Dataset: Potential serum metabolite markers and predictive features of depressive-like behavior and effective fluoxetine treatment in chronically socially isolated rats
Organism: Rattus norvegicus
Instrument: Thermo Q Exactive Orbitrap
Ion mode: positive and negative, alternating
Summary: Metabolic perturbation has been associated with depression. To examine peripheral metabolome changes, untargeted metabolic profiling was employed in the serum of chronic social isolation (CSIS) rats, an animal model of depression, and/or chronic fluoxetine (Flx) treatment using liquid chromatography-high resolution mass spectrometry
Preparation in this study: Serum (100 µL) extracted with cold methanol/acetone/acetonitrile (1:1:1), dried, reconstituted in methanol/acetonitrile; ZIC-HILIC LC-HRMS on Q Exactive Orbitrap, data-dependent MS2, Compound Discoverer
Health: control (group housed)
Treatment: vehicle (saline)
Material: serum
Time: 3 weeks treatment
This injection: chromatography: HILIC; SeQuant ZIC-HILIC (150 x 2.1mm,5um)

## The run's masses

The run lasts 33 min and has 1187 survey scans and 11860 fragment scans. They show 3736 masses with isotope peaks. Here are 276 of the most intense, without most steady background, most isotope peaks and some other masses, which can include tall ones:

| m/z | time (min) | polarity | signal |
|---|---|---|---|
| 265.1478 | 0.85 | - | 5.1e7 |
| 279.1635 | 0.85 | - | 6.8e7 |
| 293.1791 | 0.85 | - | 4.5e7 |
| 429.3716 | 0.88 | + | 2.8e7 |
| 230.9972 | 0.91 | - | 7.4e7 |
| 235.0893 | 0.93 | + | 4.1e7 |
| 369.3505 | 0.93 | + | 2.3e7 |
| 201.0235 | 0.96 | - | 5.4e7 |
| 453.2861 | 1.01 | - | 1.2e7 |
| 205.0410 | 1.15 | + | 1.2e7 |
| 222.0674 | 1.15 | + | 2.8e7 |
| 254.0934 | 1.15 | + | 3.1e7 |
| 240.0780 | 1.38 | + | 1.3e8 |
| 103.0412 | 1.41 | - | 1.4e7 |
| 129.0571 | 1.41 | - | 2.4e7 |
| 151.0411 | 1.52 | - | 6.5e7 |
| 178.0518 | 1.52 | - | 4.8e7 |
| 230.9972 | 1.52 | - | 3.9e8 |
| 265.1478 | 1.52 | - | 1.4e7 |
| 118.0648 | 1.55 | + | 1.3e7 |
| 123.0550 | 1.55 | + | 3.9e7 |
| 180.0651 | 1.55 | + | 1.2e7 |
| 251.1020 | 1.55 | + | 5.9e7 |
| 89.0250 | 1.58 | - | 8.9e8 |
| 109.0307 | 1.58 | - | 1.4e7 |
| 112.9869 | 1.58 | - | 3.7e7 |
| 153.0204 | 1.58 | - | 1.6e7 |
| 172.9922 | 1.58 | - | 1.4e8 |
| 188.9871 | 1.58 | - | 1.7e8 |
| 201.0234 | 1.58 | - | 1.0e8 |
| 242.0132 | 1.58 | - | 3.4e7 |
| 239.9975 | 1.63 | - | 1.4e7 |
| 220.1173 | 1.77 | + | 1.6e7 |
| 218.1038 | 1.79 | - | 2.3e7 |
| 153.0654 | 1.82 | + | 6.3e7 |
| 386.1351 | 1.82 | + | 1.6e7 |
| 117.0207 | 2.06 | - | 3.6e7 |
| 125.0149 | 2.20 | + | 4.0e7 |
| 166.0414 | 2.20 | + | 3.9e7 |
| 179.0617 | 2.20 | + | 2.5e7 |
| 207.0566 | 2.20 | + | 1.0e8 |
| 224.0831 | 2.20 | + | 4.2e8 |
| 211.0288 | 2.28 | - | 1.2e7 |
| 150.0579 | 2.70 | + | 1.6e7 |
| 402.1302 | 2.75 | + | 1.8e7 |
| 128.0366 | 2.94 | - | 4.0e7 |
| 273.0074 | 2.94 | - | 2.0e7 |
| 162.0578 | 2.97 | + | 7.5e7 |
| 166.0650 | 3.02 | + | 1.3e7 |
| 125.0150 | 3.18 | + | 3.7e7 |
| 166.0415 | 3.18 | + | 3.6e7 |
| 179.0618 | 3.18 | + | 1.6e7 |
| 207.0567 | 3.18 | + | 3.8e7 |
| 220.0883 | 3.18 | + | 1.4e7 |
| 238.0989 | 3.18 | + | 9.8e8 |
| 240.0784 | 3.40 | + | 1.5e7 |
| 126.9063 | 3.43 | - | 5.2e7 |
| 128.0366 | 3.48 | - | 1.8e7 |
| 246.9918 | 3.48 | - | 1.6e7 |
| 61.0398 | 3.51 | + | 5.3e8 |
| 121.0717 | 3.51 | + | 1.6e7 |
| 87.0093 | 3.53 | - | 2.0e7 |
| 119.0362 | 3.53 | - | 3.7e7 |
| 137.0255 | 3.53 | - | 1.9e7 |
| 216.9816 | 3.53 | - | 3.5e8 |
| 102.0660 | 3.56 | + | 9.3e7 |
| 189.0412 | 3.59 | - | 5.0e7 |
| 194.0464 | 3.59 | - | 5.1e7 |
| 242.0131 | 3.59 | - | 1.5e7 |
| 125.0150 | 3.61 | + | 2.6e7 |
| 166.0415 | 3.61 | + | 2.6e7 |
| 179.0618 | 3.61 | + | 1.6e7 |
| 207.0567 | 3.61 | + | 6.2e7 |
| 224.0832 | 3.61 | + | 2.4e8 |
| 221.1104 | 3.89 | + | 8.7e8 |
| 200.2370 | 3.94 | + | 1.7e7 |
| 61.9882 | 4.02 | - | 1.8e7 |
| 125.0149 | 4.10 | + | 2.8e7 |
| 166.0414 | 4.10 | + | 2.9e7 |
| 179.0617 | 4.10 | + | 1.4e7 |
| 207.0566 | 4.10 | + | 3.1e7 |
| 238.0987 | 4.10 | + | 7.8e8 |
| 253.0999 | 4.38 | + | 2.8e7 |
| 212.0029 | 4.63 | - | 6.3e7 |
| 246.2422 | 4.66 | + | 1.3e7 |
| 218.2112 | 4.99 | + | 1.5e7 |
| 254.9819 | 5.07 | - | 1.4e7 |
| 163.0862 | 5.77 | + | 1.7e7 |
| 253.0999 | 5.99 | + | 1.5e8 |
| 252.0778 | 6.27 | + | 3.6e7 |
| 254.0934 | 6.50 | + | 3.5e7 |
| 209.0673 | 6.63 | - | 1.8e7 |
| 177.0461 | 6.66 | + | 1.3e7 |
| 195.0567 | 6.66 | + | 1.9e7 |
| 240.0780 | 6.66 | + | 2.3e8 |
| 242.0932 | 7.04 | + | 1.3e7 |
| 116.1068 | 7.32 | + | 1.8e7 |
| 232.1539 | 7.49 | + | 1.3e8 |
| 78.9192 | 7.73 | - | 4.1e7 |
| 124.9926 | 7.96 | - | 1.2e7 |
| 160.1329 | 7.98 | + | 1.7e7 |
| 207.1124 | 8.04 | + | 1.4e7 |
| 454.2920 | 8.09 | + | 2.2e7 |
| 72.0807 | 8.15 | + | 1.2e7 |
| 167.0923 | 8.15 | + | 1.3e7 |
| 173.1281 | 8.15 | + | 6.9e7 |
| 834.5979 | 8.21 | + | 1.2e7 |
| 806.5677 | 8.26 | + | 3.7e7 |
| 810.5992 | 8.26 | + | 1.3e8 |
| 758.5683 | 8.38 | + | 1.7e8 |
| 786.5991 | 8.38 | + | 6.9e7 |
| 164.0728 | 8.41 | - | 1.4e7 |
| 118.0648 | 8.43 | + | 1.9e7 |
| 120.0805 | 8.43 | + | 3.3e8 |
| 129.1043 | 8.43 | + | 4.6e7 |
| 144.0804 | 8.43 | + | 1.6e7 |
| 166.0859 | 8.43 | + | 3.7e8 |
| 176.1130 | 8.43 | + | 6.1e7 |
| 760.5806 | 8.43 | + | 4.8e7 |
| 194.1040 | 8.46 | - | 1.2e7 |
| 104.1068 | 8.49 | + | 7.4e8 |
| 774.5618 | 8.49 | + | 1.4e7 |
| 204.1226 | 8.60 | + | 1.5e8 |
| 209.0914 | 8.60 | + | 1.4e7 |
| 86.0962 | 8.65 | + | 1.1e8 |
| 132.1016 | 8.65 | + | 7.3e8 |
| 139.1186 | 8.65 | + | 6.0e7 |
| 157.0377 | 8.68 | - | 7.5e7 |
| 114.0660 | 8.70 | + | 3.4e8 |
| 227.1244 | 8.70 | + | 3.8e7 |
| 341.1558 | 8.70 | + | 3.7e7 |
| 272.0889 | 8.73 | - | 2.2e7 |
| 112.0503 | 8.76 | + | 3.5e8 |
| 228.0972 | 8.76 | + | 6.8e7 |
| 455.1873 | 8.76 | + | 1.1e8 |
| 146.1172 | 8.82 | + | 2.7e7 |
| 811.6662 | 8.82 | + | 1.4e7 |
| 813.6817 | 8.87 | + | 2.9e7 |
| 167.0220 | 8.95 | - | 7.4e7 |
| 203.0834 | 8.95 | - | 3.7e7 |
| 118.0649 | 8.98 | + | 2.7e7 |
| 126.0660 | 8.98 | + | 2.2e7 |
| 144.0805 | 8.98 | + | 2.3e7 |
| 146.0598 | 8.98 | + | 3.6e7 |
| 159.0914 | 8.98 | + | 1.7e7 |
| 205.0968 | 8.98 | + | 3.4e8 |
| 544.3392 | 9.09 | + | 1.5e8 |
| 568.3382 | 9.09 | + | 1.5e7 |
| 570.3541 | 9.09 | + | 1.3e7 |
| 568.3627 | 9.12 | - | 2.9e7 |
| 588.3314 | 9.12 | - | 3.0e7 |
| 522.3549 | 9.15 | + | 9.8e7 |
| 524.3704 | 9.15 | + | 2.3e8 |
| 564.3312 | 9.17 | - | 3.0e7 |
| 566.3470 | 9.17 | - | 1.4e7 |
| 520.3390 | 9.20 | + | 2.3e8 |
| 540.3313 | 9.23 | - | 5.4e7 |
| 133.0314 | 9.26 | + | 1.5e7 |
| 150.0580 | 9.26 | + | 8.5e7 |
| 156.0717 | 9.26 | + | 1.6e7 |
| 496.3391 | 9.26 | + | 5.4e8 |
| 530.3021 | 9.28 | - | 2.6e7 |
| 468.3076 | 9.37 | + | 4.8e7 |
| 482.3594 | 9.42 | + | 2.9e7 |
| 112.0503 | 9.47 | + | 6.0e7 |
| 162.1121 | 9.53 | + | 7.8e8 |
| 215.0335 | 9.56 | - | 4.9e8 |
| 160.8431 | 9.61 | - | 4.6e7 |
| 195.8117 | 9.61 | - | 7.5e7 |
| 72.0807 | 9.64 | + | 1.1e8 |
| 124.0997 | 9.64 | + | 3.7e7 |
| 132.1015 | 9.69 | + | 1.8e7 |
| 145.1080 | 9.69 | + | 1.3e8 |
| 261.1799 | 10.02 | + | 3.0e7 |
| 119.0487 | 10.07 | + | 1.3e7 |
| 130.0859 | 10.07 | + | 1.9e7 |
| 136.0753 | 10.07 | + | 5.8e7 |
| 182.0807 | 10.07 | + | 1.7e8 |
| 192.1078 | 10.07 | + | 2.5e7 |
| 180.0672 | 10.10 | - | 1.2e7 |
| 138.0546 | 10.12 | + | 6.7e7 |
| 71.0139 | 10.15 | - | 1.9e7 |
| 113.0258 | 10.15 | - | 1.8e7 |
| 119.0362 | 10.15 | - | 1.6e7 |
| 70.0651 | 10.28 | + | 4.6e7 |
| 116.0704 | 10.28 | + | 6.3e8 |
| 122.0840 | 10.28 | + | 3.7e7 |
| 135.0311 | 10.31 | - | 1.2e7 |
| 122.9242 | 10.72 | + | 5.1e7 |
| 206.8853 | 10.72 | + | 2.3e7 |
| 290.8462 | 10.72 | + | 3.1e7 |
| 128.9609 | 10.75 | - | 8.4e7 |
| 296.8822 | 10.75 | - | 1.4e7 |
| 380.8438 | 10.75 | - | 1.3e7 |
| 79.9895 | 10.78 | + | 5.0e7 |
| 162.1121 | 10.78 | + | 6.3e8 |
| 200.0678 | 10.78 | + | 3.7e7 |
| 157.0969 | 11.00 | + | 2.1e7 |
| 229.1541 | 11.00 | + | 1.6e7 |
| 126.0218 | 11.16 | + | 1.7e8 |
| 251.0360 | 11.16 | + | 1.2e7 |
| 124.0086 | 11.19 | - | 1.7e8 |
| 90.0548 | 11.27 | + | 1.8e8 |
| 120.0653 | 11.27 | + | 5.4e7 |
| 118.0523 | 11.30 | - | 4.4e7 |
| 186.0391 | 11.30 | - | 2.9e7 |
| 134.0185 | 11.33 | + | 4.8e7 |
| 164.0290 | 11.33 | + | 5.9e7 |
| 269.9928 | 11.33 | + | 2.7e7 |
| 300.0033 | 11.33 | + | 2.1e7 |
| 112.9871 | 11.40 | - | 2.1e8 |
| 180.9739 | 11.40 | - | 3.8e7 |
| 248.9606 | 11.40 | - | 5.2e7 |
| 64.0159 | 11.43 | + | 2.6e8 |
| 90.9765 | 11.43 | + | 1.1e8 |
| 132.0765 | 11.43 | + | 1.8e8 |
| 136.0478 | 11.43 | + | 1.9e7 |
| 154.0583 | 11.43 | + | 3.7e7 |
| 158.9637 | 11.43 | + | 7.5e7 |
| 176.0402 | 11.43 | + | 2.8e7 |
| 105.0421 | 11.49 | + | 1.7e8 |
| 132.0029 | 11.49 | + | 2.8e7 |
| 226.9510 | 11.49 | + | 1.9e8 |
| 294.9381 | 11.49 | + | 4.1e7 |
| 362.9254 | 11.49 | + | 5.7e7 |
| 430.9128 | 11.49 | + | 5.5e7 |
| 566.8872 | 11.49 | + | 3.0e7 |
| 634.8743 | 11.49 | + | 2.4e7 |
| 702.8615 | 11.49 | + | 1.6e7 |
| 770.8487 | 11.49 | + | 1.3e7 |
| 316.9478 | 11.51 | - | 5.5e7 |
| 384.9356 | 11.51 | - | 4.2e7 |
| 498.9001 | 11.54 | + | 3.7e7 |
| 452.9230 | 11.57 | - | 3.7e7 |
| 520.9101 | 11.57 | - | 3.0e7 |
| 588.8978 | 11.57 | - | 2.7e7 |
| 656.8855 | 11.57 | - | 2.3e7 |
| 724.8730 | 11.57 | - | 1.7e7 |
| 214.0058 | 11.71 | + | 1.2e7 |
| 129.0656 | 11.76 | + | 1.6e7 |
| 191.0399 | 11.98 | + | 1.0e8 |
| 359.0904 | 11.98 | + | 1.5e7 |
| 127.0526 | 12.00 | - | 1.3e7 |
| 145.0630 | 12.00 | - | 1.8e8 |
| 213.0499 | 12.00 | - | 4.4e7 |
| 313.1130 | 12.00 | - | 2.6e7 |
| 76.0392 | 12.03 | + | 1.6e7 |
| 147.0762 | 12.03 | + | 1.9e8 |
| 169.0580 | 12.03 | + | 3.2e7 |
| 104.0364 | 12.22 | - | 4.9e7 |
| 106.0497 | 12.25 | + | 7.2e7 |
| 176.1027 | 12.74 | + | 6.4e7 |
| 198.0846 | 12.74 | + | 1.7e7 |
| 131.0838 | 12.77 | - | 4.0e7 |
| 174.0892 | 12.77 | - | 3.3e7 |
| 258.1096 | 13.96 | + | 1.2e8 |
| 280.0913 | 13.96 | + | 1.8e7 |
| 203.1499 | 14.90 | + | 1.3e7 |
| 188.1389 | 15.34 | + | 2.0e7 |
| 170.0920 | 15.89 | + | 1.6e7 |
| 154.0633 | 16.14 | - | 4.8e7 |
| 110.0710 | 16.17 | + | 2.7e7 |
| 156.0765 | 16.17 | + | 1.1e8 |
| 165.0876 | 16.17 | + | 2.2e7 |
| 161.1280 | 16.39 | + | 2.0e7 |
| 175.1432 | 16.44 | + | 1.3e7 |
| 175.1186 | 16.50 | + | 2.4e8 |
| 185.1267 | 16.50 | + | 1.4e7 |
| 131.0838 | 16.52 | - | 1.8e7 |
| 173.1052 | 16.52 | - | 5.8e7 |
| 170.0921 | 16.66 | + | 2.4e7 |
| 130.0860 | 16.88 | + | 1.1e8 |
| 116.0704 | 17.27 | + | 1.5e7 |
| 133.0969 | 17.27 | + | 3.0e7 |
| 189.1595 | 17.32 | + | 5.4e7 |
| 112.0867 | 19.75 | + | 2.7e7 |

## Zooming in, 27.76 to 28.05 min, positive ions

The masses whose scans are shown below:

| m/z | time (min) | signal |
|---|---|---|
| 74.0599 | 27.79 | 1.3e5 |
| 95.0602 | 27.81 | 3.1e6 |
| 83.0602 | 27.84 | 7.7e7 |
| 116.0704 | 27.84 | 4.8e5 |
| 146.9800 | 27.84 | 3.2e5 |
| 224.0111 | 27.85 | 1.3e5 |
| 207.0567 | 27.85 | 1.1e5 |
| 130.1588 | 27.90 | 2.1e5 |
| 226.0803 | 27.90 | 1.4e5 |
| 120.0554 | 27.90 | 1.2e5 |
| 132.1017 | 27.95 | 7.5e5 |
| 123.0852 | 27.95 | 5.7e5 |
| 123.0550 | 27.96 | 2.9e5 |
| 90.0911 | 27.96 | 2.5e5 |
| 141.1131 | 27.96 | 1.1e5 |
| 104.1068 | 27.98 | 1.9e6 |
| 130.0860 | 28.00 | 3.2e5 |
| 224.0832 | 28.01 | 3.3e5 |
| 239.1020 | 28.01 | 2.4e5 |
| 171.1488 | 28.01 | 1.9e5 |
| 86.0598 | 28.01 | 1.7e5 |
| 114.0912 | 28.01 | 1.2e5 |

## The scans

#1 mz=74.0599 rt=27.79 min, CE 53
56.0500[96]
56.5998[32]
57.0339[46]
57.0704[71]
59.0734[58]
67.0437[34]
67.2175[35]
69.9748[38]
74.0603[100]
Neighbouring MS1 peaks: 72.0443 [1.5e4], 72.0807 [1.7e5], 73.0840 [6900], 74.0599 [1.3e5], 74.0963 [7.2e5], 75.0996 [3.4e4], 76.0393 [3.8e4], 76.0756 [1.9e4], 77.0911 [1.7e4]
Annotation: Ion formula probably C3H8NO+. This scan alone may not settle the call. The spectrum may be mixed.

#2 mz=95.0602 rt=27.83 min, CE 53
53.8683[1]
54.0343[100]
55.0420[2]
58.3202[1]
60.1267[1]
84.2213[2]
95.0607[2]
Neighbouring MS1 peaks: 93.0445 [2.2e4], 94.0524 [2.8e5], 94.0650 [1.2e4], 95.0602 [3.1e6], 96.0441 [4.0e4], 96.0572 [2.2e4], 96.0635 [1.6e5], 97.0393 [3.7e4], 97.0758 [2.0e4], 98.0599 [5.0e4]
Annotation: The ion is C5H7N2+.

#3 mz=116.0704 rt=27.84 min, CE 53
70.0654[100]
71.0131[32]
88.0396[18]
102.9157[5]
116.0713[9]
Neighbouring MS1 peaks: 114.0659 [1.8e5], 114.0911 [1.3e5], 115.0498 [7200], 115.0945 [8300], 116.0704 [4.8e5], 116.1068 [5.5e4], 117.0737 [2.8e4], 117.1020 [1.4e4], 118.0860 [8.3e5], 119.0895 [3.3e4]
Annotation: [M+H]+ of C5H9NO2; best candidate, uncertain: Proline, O=C(O)C1CCCN1. Likely class: Carboxylic acids and derivatives.
Possible structures for C5H9NO2 [M+H]+ (probability): 59% Proline, O=C(O)C1CCCN1 | 41% something else

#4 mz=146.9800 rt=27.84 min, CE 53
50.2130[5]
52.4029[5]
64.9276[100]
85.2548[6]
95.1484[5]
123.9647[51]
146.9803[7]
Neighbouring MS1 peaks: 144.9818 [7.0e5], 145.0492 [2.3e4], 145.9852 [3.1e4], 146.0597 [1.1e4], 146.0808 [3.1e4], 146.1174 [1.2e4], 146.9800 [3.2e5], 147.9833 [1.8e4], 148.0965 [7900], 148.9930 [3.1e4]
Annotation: Reads as inorganic or metal-containing ion.

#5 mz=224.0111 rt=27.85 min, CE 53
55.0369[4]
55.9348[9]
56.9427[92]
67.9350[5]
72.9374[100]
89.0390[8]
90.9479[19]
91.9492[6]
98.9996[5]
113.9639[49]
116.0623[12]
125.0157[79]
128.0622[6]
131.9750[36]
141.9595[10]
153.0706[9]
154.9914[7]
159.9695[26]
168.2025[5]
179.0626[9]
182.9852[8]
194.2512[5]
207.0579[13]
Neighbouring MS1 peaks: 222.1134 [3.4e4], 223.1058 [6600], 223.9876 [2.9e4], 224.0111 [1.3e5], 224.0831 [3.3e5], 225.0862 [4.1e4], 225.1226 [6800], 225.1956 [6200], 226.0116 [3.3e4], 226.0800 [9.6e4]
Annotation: Unassigned. The spectrum may be mixed.

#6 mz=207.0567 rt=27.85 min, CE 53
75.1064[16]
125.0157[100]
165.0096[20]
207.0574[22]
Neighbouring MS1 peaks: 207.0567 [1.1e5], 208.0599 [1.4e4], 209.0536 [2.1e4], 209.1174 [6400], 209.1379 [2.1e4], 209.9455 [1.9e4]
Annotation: The ion is C12H12ClO+. This scan alone may not settle the call.

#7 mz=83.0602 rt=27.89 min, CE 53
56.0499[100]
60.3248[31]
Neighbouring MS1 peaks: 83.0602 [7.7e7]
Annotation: Ion C4H7N2+, likely [M+H]+ of C4H6N2; structure open. This scan alone may not settle the call.
Possible structures for C4H6N2 [M+H]+ (probability): 34% Fomepizole, Cc1cn[nH]c1 | 6% 4-methylimidazole, Cc1cnc[nH]1 | 60% something else

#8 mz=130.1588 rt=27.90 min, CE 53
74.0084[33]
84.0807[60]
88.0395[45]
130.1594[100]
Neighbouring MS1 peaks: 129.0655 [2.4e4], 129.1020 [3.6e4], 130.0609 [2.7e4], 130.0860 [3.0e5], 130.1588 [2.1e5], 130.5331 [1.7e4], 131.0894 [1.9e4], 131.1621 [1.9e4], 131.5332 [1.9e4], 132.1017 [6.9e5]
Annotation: The ion is C8H20N+. Much of the strong signal is not assigned to this ion. The spectrum may be mixed.

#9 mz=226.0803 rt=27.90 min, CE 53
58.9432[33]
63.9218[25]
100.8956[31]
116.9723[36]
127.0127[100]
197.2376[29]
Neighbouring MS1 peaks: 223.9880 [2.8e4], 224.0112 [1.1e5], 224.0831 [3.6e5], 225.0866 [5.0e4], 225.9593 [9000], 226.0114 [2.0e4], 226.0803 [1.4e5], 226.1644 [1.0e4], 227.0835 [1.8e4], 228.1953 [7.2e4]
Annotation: The ion is C12H15ClNO+. What was isolated is the M+2 isotope of that ion.

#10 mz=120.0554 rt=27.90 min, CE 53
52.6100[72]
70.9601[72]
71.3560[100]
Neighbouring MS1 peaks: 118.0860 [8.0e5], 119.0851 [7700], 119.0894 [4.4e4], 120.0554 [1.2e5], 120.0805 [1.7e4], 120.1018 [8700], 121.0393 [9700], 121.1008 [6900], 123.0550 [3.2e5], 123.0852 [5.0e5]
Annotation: Ion formula probably C6H6N3+. This scan alone may not settle the call. Much of the strong signal is not assigned to this ion.

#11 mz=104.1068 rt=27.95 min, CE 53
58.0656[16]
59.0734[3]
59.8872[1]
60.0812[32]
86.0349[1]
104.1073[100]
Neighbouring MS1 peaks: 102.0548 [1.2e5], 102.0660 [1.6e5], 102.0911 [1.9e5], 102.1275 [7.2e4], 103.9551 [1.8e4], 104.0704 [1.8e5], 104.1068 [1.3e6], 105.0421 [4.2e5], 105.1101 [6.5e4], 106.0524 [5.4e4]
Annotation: [M]+ of C5H14NO; best candidate, uncertain: Choline, C[N+](C)(C)CCO.
Possible structures for C5H14NO [M]+ (probability): 67% Choline, C[N+](C)(C)CCO | 33% something else

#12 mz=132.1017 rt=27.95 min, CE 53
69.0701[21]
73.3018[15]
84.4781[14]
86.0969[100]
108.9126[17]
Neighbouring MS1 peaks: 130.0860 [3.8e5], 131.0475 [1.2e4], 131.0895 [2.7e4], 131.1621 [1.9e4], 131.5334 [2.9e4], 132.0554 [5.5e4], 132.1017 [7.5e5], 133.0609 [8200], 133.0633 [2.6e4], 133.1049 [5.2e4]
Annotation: Ion C6H14NO2+, likely [M+H]+ of C6H13NO2; structure open. Likely class: Carboxylic acids and derivatives.

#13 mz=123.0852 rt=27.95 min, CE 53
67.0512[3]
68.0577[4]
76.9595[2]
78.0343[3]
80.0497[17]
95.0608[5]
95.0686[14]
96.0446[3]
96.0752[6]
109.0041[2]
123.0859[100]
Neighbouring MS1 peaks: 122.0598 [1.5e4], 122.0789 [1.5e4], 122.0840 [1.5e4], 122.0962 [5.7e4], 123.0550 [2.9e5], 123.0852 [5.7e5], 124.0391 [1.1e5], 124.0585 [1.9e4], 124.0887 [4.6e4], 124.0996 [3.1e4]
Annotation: Mass differences fit HCN to 96.0752.

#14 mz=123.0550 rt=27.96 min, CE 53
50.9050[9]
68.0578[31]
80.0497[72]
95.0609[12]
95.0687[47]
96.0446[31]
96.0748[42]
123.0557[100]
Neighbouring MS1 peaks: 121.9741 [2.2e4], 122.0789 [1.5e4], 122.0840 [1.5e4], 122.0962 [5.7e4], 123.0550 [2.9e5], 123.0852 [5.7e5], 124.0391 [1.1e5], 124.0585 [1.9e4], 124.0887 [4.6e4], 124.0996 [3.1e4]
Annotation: Nicotinamide, NC(=O)c1cccnc1; C6H6N2O, [M+H]+. No standard was run. The spectrum may be mixed.

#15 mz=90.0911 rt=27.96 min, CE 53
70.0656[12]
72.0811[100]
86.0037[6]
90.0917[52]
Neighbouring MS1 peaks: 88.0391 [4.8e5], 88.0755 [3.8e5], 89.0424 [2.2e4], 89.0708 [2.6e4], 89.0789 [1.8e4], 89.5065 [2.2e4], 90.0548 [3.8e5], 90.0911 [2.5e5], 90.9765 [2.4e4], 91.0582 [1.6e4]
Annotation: Ion C4H12NO+, likely [M+H]+ of C4H11NO; structure open. The spectrum may be mixed.
Possible structures for C4H11NO [M+H]+ (probability): 41% Dimethylethanolamine, CN(C)CCO | 10% 2-(ethylamino)ethanol, CCNCCO | 8% N-methylpropan-1-amine oxide, CCC[NH+](C)[O-] | 41% something else

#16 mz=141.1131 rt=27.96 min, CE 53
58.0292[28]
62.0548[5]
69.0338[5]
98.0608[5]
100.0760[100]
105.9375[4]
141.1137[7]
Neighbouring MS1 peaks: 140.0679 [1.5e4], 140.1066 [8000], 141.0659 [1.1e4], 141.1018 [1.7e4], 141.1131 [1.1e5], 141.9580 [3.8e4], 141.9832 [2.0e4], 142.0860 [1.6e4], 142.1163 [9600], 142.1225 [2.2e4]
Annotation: Ion formula probably C6H13N4+. Much of the strong signal is not assigned to this ion.

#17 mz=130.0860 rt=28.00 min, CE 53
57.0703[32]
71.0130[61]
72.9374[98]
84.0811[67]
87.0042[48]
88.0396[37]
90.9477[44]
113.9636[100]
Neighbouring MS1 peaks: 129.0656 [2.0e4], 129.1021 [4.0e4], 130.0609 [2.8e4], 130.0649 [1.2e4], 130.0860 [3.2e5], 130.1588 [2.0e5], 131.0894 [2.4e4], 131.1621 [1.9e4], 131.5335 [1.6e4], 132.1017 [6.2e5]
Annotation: Ion C6H12NO2+, likely [M+H]+ of C6H11NO2; structure open.

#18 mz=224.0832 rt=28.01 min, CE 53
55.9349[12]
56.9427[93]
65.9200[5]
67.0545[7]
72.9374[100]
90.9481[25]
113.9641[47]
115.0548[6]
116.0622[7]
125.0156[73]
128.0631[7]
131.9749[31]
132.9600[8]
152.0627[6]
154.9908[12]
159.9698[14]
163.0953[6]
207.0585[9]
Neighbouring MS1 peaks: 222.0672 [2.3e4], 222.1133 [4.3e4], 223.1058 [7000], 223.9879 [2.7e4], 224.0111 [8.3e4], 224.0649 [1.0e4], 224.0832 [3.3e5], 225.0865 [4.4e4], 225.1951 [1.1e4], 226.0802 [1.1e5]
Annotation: No confident match or formula.

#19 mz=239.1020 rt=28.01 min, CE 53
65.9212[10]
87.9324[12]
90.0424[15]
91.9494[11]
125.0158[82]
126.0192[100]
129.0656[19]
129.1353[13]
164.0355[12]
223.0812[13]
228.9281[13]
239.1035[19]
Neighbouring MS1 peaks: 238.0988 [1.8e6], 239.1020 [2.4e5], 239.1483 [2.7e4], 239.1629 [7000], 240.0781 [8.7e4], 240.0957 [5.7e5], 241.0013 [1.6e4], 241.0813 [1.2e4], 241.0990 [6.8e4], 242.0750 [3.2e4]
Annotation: The ion is C13H17ClNO+. What was isolated is the M+1 isotope of that ion.

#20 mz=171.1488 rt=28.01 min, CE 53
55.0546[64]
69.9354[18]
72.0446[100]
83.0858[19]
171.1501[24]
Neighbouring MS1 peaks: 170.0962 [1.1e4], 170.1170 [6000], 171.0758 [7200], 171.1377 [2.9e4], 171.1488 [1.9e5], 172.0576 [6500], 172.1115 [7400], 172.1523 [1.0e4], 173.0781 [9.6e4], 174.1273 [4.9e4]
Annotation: Ion C9H19N2O+, likely [M+H]+ of C9H18N2O; structure open. Likely class: Organic carbonic acids and derivatives.
Possible structures for C9H18N2O [M+H]+ (probability): 28% 3-Cyclohexyl-1,1-dimethylurea, CN(C)C(=O)NC1CCCCC1 | 11% 1-Cyclohexyl-3-ethylurea, CCNC(=O)NC1CCCCC1 | 61% something else

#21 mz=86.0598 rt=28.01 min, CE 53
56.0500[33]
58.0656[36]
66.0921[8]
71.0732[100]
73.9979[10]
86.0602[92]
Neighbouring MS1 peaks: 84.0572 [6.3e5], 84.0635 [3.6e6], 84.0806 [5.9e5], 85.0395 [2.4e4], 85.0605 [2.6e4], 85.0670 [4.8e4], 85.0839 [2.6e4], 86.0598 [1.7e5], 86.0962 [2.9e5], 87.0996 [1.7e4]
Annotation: Ion C4H8NO+, likely [M+H]+ of C4H7NO; structure open. The spectrum may be mixed.

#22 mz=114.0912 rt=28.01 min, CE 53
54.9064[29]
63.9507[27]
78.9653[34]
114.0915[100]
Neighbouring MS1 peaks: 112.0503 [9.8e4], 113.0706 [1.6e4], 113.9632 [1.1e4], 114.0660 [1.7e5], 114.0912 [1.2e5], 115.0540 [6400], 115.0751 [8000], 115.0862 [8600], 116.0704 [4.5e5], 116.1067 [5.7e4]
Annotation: The ion is C6H12NO+. The spectrum may be mixed.

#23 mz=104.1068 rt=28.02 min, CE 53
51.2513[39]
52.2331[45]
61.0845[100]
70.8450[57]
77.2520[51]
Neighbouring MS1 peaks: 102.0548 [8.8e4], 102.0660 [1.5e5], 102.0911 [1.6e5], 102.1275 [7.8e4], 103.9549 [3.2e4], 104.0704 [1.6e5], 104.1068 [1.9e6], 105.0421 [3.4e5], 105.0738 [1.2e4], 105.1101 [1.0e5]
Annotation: The ion is C5H14NO+. This scan alone may not settle the call. Much of the strong signal is not assigned to this ion.

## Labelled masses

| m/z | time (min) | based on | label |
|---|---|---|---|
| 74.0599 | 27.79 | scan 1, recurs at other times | tentatively C3H8NO+ (the spectrum may be mixed) (perhaps background, or a peak's tail) |
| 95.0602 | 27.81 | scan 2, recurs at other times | C5H7N2+ (perhaps background, or a peak's tail) |
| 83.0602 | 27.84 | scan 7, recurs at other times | probably C4H6N2 [M+H]+ (perhaps background, or a peak's tail) |
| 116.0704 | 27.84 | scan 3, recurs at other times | tentatively Proline, C5H9NO2 [M+H]+ (perhaps background, or a peak's tail) |
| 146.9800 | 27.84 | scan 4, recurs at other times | probably an inorganic or metal-containing ion (perhaps background, or a peak's tail) |
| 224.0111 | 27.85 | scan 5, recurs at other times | no label (perhaps background, or a peak's tail) |
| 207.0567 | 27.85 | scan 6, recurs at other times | probably C12H12ClO+ (perhaps background, or a peak's tail) |
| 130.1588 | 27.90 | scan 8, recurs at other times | probably C8H20N+ (the spectrum may be mixed) (perhaps background, or a peak's tail) |
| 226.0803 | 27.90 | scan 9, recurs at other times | perhaps an isotope peak of C12H15ClNO+ (perhaps background, or a peak's tail) |
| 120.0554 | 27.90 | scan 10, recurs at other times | tentatively C6H6N3+ (the spectrum may be mixed) (perhaps background, or a peak's tail) |
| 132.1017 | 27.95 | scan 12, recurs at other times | probably C6H13NO2 [M+H]+ (perhaps background, or a peak's tail) |
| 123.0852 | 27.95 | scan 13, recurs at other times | no label (perhaps background, or a peak's tail) |
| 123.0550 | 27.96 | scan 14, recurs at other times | likely Nicotinamide, C6H6N2O [M+H]+ (the spectrum may be mixed) (perhaps background, or a peak's tail) |
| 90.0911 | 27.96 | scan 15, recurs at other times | probably C4H11NO [M+H]+ (the spectrum may be mixed) (perhaps background, or a peak's tail) |
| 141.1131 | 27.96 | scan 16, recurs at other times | tentatively C6H13N4+ (the spectrum may be mixed) (perhaps background, or a peak's tail) |
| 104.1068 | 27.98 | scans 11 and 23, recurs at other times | tentatively Choline, C5H14NO [M]+ (perhaps background, or a peak's tail) |
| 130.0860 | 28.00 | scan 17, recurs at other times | probably C6H11NO2 [M+H]+ (perhaps background, or a peak's tail) |
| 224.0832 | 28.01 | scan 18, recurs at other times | no label (perhaps background, or a peak's tail) |
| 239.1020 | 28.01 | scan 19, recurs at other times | perhaps an isotope peak of C13H17ClNO+ (perhaps background, or a peak's tail) |
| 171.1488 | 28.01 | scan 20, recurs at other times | probably C9H18N2O [M+H]+ (perhaps background, or a peak's tail) |
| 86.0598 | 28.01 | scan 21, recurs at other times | probably C4H7NO [M+H]+ (the spectrum may be mixed) (perhaps background, or a peak's tail) |
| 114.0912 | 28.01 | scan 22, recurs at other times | probably C6H12NO+ (the spectrum may be mixed) (perhaps background, or a peak's tail) |